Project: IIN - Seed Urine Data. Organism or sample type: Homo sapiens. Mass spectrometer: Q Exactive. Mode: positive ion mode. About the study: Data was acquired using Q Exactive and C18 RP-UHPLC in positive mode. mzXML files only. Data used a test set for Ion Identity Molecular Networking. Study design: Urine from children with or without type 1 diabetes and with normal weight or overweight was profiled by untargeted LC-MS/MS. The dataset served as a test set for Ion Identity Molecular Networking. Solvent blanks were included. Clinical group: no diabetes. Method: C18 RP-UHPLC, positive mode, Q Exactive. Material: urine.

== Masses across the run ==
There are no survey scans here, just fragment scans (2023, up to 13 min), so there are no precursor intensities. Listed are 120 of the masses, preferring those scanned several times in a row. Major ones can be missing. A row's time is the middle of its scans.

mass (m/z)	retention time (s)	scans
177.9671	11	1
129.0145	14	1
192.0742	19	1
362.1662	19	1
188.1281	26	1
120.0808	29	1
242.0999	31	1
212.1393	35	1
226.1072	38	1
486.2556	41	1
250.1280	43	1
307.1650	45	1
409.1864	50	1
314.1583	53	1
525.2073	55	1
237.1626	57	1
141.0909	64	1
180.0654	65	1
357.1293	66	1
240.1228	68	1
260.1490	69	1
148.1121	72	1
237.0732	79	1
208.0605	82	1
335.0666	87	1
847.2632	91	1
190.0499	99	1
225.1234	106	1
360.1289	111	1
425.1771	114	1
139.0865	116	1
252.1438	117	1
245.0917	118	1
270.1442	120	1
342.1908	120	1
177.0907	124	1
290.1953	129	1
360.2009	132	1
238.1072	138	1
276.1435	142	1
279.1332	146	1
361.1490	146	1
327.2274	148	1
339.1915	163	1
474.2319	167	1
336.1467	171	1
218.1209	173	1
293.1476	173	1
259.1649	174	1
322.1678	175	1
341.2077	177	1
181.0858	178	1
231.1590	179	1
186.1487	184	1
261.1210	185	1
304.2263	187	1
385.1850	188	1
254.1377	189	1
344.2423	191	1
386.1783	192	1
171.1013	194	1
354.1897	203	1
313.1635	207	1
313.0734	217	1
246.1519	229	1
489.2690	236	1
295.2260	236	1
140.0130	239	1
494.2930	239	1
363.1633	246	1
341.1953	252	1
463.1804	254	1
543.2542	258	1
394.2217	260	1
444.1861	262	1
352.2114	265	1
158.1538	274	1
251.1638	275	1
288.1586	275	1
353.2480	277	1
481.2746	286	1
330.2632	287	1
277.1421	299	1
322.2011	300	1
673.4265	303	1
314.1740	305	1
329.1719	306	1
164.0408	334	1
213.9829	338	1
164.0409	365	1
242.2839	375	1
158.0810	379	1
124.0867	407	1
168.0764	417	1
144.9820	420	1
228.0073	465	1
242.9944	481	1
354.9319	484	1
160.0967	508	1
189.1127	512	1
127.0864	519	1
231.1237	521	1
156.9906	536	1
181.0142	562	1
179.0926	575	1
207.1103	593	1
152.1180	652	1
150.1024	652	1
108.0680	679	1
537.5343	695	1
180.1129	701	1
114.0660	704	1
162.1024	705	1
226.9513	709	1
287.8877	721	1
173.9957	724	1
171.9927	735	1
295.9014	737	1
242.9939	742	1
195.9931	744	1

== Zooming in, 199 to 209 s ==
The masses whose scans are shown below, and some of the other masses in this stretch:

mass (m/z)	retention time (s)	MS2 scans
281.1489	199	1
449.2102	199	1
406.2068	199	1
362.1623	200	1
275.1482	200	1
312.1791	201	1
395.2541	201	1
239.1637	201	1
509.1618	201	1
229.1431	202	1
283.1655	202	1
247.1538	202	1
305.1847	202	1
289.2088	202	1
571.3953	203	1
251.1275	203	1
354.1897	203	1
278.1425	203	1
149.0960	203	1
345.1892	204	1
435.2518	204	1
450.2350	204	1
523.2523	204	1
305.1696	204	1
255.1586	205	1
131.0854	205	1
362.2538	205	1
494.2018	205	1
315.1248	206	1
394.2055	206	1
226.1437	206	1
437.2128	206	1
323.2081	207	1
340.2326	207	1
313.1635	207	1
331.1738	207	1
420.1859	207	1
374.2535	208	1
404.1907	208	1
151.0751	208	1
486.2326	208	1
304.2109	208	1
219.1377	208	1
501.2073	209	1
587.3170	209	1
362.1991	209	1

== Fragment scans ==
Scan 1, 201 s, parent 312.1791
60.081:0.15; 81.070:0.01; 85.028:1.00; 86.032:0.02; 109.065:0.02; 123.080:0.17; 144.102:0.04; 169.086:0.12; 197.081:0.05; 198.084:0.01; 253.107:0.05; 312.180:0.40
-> Tentative composition C16H26NO5+.
Peak formulas, by exact mass:
- m/z 312.180 C16H26NO5+ (precursor)
- m/z 253.107 C13H17O5+ loss of C3H9N
- m/z 197.081 C10H13O4+
- m/z 169.086 C9H13O3+
- m/z 144.102 C7H14NO2+
- m/z 123.080 C8H11O+
- m/z 85.028 C4H5O2+
- m/z 60.081 C3H10N+

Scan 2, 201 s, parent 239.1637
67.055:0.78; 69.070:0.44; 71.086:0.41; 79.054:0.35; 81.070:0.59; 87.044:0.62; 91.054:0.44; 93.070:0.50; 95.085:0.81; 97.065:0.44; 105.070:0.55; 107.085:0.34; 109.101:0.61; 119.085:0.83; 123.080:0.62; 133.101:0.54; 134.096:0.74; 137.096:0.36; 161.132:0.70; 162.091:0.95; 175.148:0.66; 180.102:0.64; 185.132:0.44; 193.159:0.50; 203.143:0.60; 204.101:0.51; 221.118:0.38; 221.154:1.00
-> Precursor loses H2O to 221.154, 2 H2O to 203.143, CH2O2 to 193.159, CH2O2 + H2O to 175.148. Small ions: 161.132 C12H17+, 133.101 C10H13+, 123.080 C8H11O+, 119.085 C9H11+, 109.101 C8H13+, 107.085 C8H11+, 105.070 C8H9+, 97.065 C6H9O+, 95.085 C7H11+, 93.070 C7H9+, 91.054 C7H7+, 87.044 C4H7O2+, 81.070 C6H9+, 79.054 C6H7+, 71.086 C5H11+, 69.070 C5H9+, 67.055 C5H7+.

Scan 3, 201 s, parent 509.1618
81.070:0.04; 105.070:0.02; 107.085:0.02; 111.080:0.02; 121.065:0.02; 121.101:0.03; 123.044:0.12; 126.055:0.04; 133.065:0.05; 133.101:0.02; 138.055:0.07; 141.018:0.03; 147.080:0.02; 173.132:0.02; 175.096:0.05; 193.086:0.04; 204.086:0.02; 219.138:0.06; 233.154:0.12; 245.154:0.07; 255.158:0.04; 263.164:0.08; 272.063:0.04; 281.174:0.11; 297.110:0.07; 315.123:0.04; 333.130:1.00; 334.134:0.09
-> Precursor loses C6H8O6 to 333.130. Small ions: 123.044 C7H7O2+. Formula candidates: C19H29N2O14+, score 0.49.

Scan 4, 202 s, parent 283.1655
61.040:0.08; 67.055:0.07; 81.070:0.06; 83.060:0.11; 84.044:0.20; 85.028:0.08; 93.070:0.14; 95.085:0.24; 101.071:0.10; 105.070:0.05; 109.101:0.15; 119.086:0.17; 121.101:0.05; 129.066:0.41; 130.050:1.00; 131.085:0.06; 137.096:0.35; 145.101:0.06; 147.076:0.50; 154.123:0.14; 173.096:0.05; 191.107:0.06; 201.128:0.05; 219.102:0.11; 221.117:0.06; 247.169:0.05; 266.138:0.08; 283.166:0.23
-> The ion is C14H23N2O4+. Likely class: Carboxylic acids and derivatives.
Peak formulas, by exact mass:
- m/z 283.166 C14H23N2O4+ (precursor)
- m/z 266.138 C14H20NO4+ loss of NH3
- m/z 221.117 C13H17O3+ loss of CH6N2O
- m/z 219.102 C13H15O3+
- m/z 191.107 C12H15O2+ loss of C2H8N2O2
- m/z 173.096 C12H13O+
- m/z 154.123 C9H16NO+
- m/z 147.076 C5H11N2O3+
- m/z 145.101 C11H13+
- m/z 137.096 C9H13O+
- m/z 131.085 C10H11+
- m/z 130.050 C5H8NO3+
- m/z 129.066 C5H9N2O2+
- m/z 121.101 C9H13+
- m/z 119.086 C9H11+
- m/z 109.101 C8H13+
- m/z 105.070 C8H9+
- m/z 101.071 C4H9N2O+
- m/z 95.085 C7H11+
- m/z 93.070 C7H9+
- m/z 85.028 C4H5O2+
- m/z 84.044 C4H6NO+
- m/z 83.060 C4H7N2+
- m/z 81.070 C6H9+
- m/z 67.055 C5H7+

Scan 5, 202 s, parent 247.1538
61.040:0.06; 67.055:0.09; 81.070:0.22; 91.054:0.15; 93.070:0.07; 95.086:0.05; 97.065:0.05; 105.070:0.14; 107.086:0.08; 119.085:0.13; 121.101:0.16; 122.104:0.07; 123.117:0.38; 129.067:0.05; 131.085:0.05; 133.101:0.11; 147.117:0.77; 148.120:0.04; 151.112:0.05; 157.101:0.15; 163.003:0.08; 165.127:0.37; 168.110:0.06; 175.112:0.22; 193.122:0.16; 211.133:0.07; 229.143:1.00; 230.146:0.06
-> Likely formula C12H22O5 ([M+H]+, ion C12H23O5+).
Peak formulas, by exact mass:
- m/z 229.143 C12H21O4+ loss of H2O
- m/z 211.133 C12H19O3+ loss of 2 H2O
- m/z 193.122 C12H17O2+ loss of 3 H2O
- m/z 175.112 C12H15O+
- m/z 165.127 C11H17O+
- m/z 157.101 C12H13+
- m/z 151.112 C10H15O+
- m/z 147.117 C11H15+
- m/z 133.101 C10H13+
- m/z 131.085 C10H11+
- m/z 123.117 C9H15+
- m/z 121.101 C9H13+
- m/z 119.085 C9H11+
- m/z 107.086 C8H11+
- m/z 105.070 C8H9+
- m/z 97.065 C6H9O+
- m/z 95.086 C7H11+
- m/z 93.070 C7H9+
- m/z 91.054 C7H7+
- m/z 81.070 C6H9+
- m/z 67.055 C5H7+

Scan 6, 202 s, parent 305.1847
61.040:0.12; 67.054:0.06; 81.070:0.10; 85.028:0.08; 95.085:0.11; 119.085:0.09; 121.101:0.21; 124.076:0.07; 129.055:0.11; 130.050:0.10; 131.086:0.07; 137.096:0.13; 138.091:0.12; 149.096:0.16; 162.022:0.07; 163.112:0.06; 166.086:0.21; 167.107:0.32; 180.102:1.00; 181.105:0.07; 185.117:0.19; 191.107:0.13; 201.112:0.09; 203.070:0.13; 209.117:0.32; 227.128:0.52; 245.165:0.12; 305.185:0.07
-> Tentative composition C17H25N2O3+. This scan alone may not settle the call.
Peak formulas, by exact mass:
- m/z 305.185 C17H25N2O3+ (precursor)
- m/z 245.165 C15H21N2O+ loss of C2H4O2
- m/z 209.117 C12H17O3+ loss of C5H8N2
- m/z 203.070 C12H11O3+
- m/z 191.107 C12H15O2+
- m/z 185.117 C10H17O3+
- m/z 180.102 C10H14NO2+
- m/z 167.107 C10H15O2+
- m/z 166.086 C9H12NO2+
- m/z 163.112 C11H15O+
- m/z 149.096 C10H13O+
- m/z 138.091 C8H12NO+
- m/z 137.096 C9H13O+
- m/z 131.086 C10H11+
- m/z 130.050 C5H8NO3+
- m/z 129.055 C6H9O3+
- m/z 124.076 C7H10NO+
- m/z 121.101 C9H13+
- m/z 119.085 C9H11+
- m/z 95.085 C7H11+
- m/z 85.028 C4H5O2+
- m/z 81.070 C6H9+
- m/z 67.054 C5H7+

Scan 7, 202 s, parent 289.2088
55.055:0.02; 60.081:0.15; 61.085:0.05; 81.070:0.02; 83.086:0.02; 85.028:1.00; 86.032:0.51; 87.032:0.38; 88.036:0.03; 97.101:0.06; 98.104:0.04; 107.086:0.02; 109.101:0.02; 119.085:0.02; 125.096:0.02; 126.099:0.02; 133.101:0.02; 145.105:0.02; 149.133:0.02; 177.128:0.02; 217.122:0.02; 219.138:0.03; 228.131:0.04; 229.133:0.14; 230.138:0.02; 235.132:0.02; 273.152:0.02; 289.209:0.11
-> Small ions: 85.028 C4H5O2+, 60.081 C3H10N+.

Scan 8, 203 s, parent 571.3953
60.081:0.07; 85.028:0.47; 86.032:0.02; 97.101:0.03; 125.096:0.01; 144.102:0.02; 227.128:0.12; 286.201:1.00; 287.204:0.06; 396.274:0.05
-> The ion is C30H55N2O8+. Likely class: Fatty Acyls.
Peak formulas, by exact mass:
- m/z 396.274 C22H38NO5+
- m/z 286.201 C15H28NO4+
- m/z 227.128 C12H19O4+
- m/z 85.028 C4H5O2+
- m/z 60.081 C3H10N+

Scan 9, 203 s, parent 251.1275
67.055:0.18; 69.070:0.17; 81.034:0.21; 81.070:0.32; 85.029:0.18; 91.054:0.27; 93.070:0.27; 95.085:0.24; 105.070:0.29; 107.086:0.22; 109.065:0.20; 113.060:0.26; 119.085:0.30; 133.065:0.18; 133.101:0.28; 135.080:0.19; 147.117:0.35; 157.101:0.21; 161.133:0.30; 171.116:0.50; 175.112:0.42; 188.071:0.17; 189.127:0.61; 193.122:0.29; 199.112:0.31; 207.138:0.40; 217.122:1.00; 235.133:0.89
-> Likely formula C14H18O4 ([M+H]+, ion C14H19O4+). This scan alone may not settle the call.
Peak formulas, by exact mass:
- m/z 207.138 C13H19O2+ loss of CO2
- m/z 193.122 C12H17O2+ loss of C2H2O2
- m/z 189.127 C13H17O+ loss of CH2O3
- m/z 175.112 C12H15O+ loss of C2H4O3
- m/z 171.116 C13H15+ loss of CH4O4
- m/z 161.133 C12H17+ loss of C2H2O4
- m/z 157.101 C12H13+ loss of C2H6O4
- m/z 147.117 C11H15+
- m/z 135.080 C9H11O+
- m/z 133.101 C10H13+
- m/z 133.065 C9H9O+
- m/z 119.085 C9H11+
- m/z 113.060 C6H9O2+
- m/z 109.065 C7H9O+
- m/z 107.086 C8H11+
- m/z 105.070 C8H9+
- m/z 95.085 C7H11+
- m/z 93.070 C7H9+
- m/z 91.054 C7H7+
- m/z 85.029 C4H5O2+
- m/z 81.070 C6H9+
- m/z 81.034 C5H5O+
- m/z 69.070 C5H9+
- m/z 67.055 C5H7+

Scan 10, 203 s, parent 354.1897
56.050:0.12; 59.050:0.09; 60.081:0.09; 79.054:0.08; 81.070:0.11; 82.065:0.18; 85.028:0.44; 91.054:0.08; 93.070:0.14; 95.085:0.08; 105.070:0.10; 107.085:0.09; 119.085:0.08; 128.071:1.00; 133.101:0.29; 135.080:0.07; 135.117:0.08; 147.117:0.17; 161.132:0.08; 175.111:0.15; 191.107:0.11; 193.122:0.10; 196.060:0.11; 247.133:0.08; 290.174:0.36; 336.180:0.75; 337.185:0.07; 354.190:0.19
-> Tentative composition C18H28NO6+.
Peak formulas, by exact mass:
- m/z 354.190 C18H28NO6+ (precursor)
- m/z 336.180 C18H26NO5+ loss of H2O
- m/z 290.174 C17H24NO3+ loss of CH2O2 + H2O
- m/z 247.133 C15H19O3+
- m/z 196.060 C9H10NO4+
- m/z 193.122 C12H17O2+
- m/z 191.107 C12H15O2+
- m/z 175.111 C12H15O+
- m/z 161.132 C12H17+
- m/z 147.117 C11H15+
- m/z 135.117 C10H15+
- m/z 135.080 C9H11O+
- m/z 133.101 C10H13+
- m/z 128.071 C6H10NO2+
- m/z 119.085 C9H11+
- m/z 107.085 C8H11+
- m/z 105.070 C8H9+
- m/z 95.085 C7H11+
- m/z 93.070 C7H9+
- m/z 91.054 C7H7+
- m/z 85.028 C4H5O2+
- m/z 82.065 C5H8N+
- m/z 81.070 C6H9+
- m/z 79.054 C6H7+
- m/z 60.081 C3H10N+
- m/z 59.050 C3H7O+
- m/z 56.050 C3H6N+

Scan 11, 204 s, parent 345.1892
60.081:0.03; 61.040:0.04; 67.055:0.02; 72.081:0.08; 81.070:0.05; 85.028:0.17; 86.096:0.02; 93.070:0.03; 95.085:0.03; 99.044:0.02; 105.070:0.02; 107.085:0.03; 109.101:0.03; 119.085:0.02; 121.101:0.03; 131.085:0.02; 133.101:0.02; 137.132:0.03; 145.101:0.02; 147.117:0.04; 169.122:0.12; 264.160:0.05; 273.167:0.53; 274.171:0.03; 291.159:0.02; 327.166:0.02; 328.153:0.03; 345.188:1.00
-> Likely formula C15H30O7 ([M+Na]+, ion C15H30NaO7+). Another ion of the same compound would help confirm this.
Peak formulas, by exact mass:
- m/z 345.188 C15H30NaO7+ (precursor)
- m/z 273.167 C12H26NaO5+ loss of C3H4O2
- m/z 169.122 C10H17O2+
- m/z 147.117 C11H15+
- m/z 137.132 C10H17+
- m/z 133.101 C10H13+
- m/z 131.085 C10H11+
- m/z 121.101 C9H13+
- m/z 119.085 C9H11+
- m/z 109.101 C8H13+
- m/z 107.085 C8H11+
- m/z 95.085 C7H11+
- m/z 93.070 C7H9+
- m/z 85.028 C4H5O2+
- m/z 81.070 C6H9+
- m/z 67.055 C5H7+

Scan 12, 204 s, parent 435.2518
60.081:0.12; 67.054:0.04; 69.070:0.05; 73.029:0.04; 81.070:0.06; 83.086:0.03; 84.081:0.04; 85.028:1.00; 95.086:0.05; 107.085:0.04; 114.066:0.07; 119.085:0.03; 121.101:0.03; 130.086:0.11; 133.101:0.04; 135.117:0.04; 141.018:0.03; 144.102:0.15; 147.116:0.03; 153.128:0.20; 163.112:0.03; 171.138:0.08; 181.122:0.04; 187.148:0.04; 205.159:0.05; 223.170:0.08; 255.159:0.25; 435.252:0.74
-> Small ions: 171.138 C10H19O2+, 153.128 C10H17O+, 144.102 C7H14NO2+, 114.066 C4H8N3O+, 95.086 C7H11+, 85.028 C4H5O2+, 81.070 C6H9+, 60.081 C3H10N+. Formula candidates: C23H36ClN4O2+, score 0.11; C20H39N2O6S+, score 0.09.

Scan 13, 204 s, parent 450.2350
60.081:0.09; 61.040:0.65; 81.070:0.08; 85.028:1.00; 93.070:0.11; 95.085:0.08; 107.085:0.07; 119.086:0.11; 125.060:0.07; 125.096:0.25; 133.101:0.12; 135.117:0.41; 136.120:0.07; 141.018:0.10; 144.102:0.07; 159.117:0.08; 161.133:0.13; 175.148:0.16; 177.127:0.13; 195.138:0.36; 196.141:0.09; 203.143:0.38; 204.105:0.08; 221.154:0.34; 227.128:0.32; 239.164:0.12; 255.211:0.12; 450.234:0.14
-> Tentative composition C20H36NO10+. This scan alone may not settle the call.
Peak formulas, by exact mass:
- m/z 450.234 C20H36NO10+ (precursor)
- m/z 255.211 C19H27+
- m/z 239.164 C14H23O3+
- m/z 227.128 C12H19O4+
- m/z 221.154 C14H21O2+
- m/z 203.143 C14H19O+
- m/z 195.138 C12H19O2+
- m/z 177.127 C12H17O+
- m/z 175.148 C13H19+
- m/z 161.133 C12H17+
- m/z 159.117 C12H15+
- m/z 141.018 C6H5O4+
- m/z 135.117 C10H15+
- m/z 133.101 C10H13+
- m/z 125.096 C8H13O+
- m/z 125.060 C7H9O2+
- m/z 119.086 C9H11+
- m/z 107.085 C8H11+
- m/z 95.085 C7H11+
- m/z 93.070 C7H9+
- m/z 85.028 C4H5O2+
- m/z 81.070 C6H9+

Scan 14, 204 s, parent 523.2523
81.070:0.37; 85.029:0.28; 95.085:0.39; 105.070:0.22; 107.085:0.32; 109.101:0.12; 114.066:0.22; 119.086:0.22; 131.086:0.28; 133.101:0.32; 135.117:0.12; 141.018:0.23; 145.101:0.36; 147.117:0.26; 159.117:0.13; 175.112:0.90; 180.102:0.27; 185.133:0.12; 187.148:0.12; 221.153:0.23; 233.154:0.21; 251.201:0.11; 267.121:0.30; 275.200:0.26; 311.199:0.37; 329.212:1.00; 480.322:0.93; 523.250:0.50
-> Tentative composition C27H39O10+.
Candidates, with the chance of each:
- Tetrahydroaldosterone-3-glucuronide, CC12CCC(OC3OC(C(=O)O)C(O)C(O)C3O)CC1CCC1C2C2CC3(C(O)O2)C(C(=O)CO)CCC13 as [M+H-H2O]+: 0.09
- CC12CCC(=O)C=C1CCC1C2CCC2(C)C1CCC2(O)C(=O)COC1OC(C(=O)O)C(O)C(O)C1O as [M+H]+: 0.03
- not listed: 0.88
Peak formulas, by exact mass:
- m/z 523.250 C27H39O10+ (precursor)
- m/z 329.212 C21H29O3+
- m/z 311.199 C21H27O2+
- m/z 275.200 C18H27O2+
- m/z 251.201 C16H27O2+
- m/z 233.154 C15H21O2+
- m/z 221.153 C14H21O2+
- m/z 187.148 C14H19+
- m/z 185.133 C14H17+
- m/z 175.112 C12H15O+
- m/z 159.117 C12H15+
- m/z 147.117 C11H15+
- m/z 145.101 C11H13+
- m/z 141.018 C6H5O4+
- m/z 135.117 C10H15+
- m/z 133.101 C10H13+
- m/z 131.086 C10H11+
- m/z 119.086 C9H11+
- m/z 109.101 C8H13+
- m/z 107.085 C8H11+
- m/z 105.070 C8H9+
- m/z 95.085 C7H11+
- m/z 85.029 C4H5O2+
- m/z 81.070 C6H9+

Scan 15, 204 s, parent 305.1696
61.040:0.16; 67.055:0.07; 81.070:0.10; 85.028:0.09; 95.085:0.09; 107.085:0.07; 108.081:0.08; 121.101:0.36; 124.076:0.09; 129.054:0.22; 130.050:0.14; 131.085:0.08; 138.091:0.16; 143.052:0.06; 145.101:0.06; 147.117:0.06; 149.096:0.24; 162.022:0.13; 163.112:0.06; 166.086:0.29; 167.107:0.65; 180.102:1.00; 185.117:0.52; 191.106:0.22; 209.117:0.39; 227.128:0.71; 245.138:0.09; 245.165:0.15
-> Small ions: 163.112 C11H15O+, 149.096 C10H13O+, 147.117 C11H15+, 145.101 C11H13+, 138.091 C8H12NO+, 131.085 C10H11+, 130.050 C5H8NO3+, 124.076 C7H10NO+, 121.101 C9H13+, 108.081 C7H10N+, 107.085 C8H11+, 95.085 C7H11+, 85.028 C4H5O2+, 81.070 C6H9+, 67.055 C5H7+. Formula candidates: C13H25N2O6+, score 0.31.

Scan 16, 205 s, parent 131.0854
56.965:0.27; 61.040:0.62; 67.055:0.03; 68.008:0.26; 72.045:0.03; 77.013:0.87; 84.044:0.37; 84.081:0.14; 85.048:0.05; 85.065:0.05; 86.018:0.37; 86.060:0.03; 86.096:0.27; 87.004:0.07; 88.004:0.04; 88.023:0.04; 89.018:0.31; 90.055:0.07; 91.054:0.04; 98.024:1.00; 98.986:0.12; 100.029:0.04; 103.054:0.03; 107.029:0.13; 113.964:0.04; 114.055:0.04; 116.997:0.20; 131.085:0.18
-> Unassigned.

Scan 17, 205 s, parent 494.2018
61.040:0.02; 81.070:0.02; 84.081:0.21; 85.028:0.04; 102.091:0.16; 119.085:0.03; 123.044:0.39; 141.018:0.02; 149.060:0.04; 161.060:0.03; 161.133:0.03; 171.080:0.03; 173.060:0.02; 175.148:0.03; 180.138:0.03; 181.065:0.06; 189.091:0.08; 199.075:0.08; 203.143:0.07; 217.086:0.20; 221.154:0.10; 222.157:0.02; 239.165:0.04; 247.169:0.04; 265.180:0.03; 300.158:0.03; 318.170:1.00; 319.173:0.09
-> The ion is C24H32NO10+.
Peak formulas, by exact mass:
- m/z 318.170 C18H24NO4+
- m/z 221.154 C14H21O2+
- m/z 217.086 C13H13O3+
- m/z 203.143 C14H19O+
- m/z 199.075 C13H11O2+
- m/z 189.091 C12H13O2+
- m/z 181.065 C13H9O+
- m/z 149.060 C9H9O2+
- m/z 123.044 C7H7O2+
- m/z 102.091 C5H12NO+
- m/z 84.081 C5H10N+

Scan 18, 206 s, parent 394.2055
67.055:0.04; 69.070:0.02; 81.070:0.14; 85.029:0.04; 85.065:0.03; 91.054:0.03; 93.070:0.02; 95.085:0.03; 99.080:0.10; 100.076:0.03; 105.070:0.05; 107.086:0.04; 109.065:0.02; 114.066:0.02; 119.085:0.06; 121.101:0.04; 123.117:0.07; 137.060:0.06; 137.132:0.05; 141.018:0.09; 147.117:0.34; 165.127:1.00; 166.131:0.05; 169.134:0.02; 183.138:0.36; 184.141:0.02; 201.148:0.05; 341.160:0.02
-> Likely formula C17H28O9 ([M+NH4]+, ion C17H32NO9+).
Peak formulas, by exact mass:
- m/z 201.148 C11H21O3+
- m/z 183.138 C11H19O2+
- m/z 165.127 C11H17O+
- m/z 147.117 C11H15+
- m/z 141.018 C6H5O4+
- m/z 137.132 C10H17+
- m/z 137.060 C8H9O2+
- m/z 123.117 C9H15+
- m/z 119.085 C9H11+
- m/z 105.070 C8H9+
- m/z 99.080 C6H11O+
- m/z 85.029 C4H5O2+
- m/z 81.070 C6H9+
- m/z 67.055 C5H7+

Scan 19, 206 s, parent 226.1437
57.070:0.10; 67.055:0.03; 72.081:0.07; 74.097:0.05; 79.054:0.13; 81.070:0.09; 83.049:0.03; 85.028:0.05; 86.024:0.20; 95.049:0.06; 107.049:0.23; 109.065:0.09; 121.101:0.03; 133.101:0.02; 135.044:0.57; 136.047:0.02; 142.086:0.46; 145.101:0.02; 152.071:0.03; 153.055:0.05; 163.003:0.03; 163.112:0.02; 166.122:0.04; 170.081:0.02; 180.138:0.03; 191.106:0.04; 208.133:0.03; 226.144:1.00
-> The ion is C12H20NO3+.
Peak formulas, by exact mass:
- m/z 226.144 C12H20NO3+ (precursor)
- m/z 208.133 C12H18NO2+ loss of H2O
- m/z 191.106 C12H15O2+ loss of H2O + NH3
- m/z 180.138 C11H18NO+ loss of CH2O2
- m/z 170.081 C8H12NO3+ loss of C4H8
- m/z 166.122 C10H16NO+ loss of C2H4O2
- m/z 163.112 C11H15O+ loss of CH5NO2
- m/z 153.055 C8H9O3+ loss of C4H11N
- m/z 152.071 C8H10NO2+ loss of C4H10O
- m/z 145.101 C11H13+
- m/z 142.086 C7H12NO2+ loss of C5H8O
- m/z 121.101 C9H13+
- m/z 109.065 C7H9O+
- m/z 107.049 C7H7O+
- m/z 95.049 C6H7O+
- m/z 86.024 C3H4NO2+
- m/z 85.028 C4H5O2+
- m/z 83.049 C5H7O+
- m/z 81.070 C6H9+
- m/z 79.054 C6H7+
- m/z 74.097 C4H12N+
- m/z 72.081 C4H10N+
- m/z 67.055 C5H7+
- m/z 57.070 C4H9+

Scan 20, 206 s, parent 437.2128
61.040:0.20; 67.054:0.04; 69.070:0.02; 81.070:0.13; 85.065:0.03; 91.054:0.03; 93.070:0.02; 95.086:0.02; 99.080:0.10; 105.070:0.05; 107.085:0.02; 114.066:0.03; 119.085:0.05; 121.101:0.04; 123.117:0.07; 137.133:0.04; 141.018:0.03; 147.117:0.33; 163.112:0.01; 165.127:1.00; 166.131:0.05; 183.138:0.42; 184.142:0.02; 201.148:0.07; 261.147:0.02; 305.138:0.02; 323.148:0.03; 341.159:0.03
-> The ion is C18H33N2O10+. Another ion of the same compound would help confirm this.
Peak formulas, by exact mass:
- m/z 201.148 C11H21O3+
- m/z 183.138 C11H19O2+
- m/z 165.127 C11H17O+
- m/z 147.117 C11H15+
- m/z 123.117 C9H15+
- m/z 119.085 C9H11+
- m/z 105.070 C8H9+
- m/z 99.080 C6H11O+
- m/z 81.070 C6H9+

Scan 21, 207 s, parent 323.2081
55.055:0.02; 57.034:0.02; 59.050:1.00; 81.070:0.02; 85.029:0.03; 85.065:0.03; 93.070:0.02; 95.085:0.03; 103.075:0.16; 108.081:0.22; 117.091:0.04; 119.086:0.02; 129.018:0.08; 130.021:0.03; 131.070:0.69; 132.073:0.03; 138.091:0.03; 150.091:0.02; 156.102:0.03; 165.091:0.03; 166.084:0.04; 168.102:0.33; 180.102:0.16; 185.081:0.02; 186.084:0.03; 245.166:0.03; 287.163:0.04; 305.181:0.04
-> Elutes with scan 11, and the two masses fit one molecule, C15H30O7, as [M+Na]+ there and [M+H]+ here. So this ion is probably C15H31O7+.
Peak formulas, by exact mass:
- m/z 131.070 C6H11O3+
- m/z 129.018 C5H5O4+
- m/z 117.091 C6H13O2+
- m/z 103.075 C5H11O2+
- m/z 59.050 C3H7O+

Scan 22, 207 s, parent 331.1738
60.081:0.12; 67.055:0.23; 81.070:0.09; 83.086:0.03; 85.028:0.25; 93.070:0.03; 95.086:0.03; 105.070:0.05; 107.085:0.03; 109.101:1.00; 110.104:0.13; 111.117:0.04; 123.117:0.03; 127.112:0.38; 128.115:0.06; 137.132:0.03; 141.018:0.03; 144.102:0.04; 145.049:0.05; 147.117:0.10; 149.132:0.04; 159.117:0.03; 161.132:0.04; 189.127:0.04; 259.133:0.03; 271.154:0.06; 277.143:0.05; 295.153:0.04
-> Tentative composition C16H27O7+. Another ion of the same compound would help confirm this.
Peak formulas, by exact mass:
- m/z 295.153 C16H23O5+ loss of 2 H2O
- m/z 277.143 C16H21O4+ loss of 3 H2O
- m/z 271.154 C14H23O5+ loss of C2H4O2
- m/z 189.127 C13H17O+
- m/z 161.132 C12H17+
- m/z 149.132 C11H17+
- m/z 147.117 C11H15+
- m/z 145.049 C6H9O4+
- m/z 127.112 C8H15O+
- m/z 109.101 C8H13+
- m/z 105.070 C8H9+
- m/z 85.028 C4H5O2+
- m/z 81.070 C6H9+
- m/z 67.055 C5H7+

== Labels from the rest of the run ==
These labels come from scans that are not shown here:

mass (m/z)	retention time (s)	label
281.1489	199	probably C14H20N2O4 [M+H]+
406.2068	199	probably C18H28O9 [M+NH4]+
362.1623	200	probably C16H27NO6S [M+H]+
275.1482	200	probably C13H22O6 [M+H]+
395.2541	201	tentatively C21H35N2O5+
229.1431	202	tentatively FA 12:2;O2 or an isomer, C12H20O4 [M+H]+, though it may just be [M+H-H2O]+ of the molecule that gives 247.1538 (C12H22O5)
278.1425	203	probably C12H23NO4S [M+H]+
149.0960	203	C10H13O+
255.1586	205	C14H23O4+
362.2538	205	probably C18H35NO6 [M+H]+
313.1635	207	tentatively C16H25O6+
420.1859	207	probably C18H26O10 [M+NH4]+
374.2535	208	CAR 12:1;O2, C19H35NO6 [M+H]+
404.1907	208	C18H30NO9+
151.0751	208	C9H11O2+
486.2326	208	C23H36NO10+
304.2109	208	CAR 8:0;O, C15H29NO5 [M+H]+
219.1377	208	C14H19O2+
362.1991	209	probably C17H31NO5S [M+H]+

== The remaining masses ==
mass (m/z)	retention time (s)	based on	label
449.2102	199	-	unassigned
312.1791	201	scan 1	tentatively C16H26NO5+
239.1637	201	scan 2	unassigned
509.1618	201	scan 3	unassigned
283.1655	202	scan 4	C14H23N2O4+
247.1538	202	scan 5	probably C12H22O5 [M+H]+
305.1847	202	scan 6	tentatively C17H25N2O3+
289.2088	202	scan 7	unassigned
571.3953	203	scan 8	C30H55N2O8+
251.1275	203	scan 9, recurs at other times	probably C14H18O4 [M+H]+ (perhaps background, or a peak's tail)
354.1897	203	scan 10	tentatively C18H28NO6+
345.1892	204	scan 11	probably C15H30O7 [M+Na]+
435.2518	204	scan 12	unassigned
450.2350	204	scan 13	tentatively C20H36NO10+
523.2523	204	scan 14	tentatively C27H39O10+
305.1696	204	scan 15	unassigned
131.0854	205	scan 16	unassigned
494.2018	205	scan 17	C24H32NO10+
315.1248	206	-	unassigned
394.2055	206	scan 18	probably C17H28O9 [M+NH4]+
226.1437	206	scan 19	C12H20NO3+
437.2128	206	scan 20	probably C18H33N2O10+
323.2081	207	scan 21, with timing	probably [M+H]+ of the molecule that gives 345.1892 (C15H30O7)
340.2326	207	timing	probably [M+NH4]+ of the molecule that gives 345.1892 (C15H30O7)
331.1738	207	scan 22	tentatively C16H27O7+
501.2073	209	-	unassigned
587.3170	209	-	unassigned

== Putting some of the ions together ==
- At 204 s, 3 masses probably come from one molecule, C15H30O7: 345.1892 [M+Na]+, 323.2081 [M+H]+ and 340.2326 [M+NH4]+.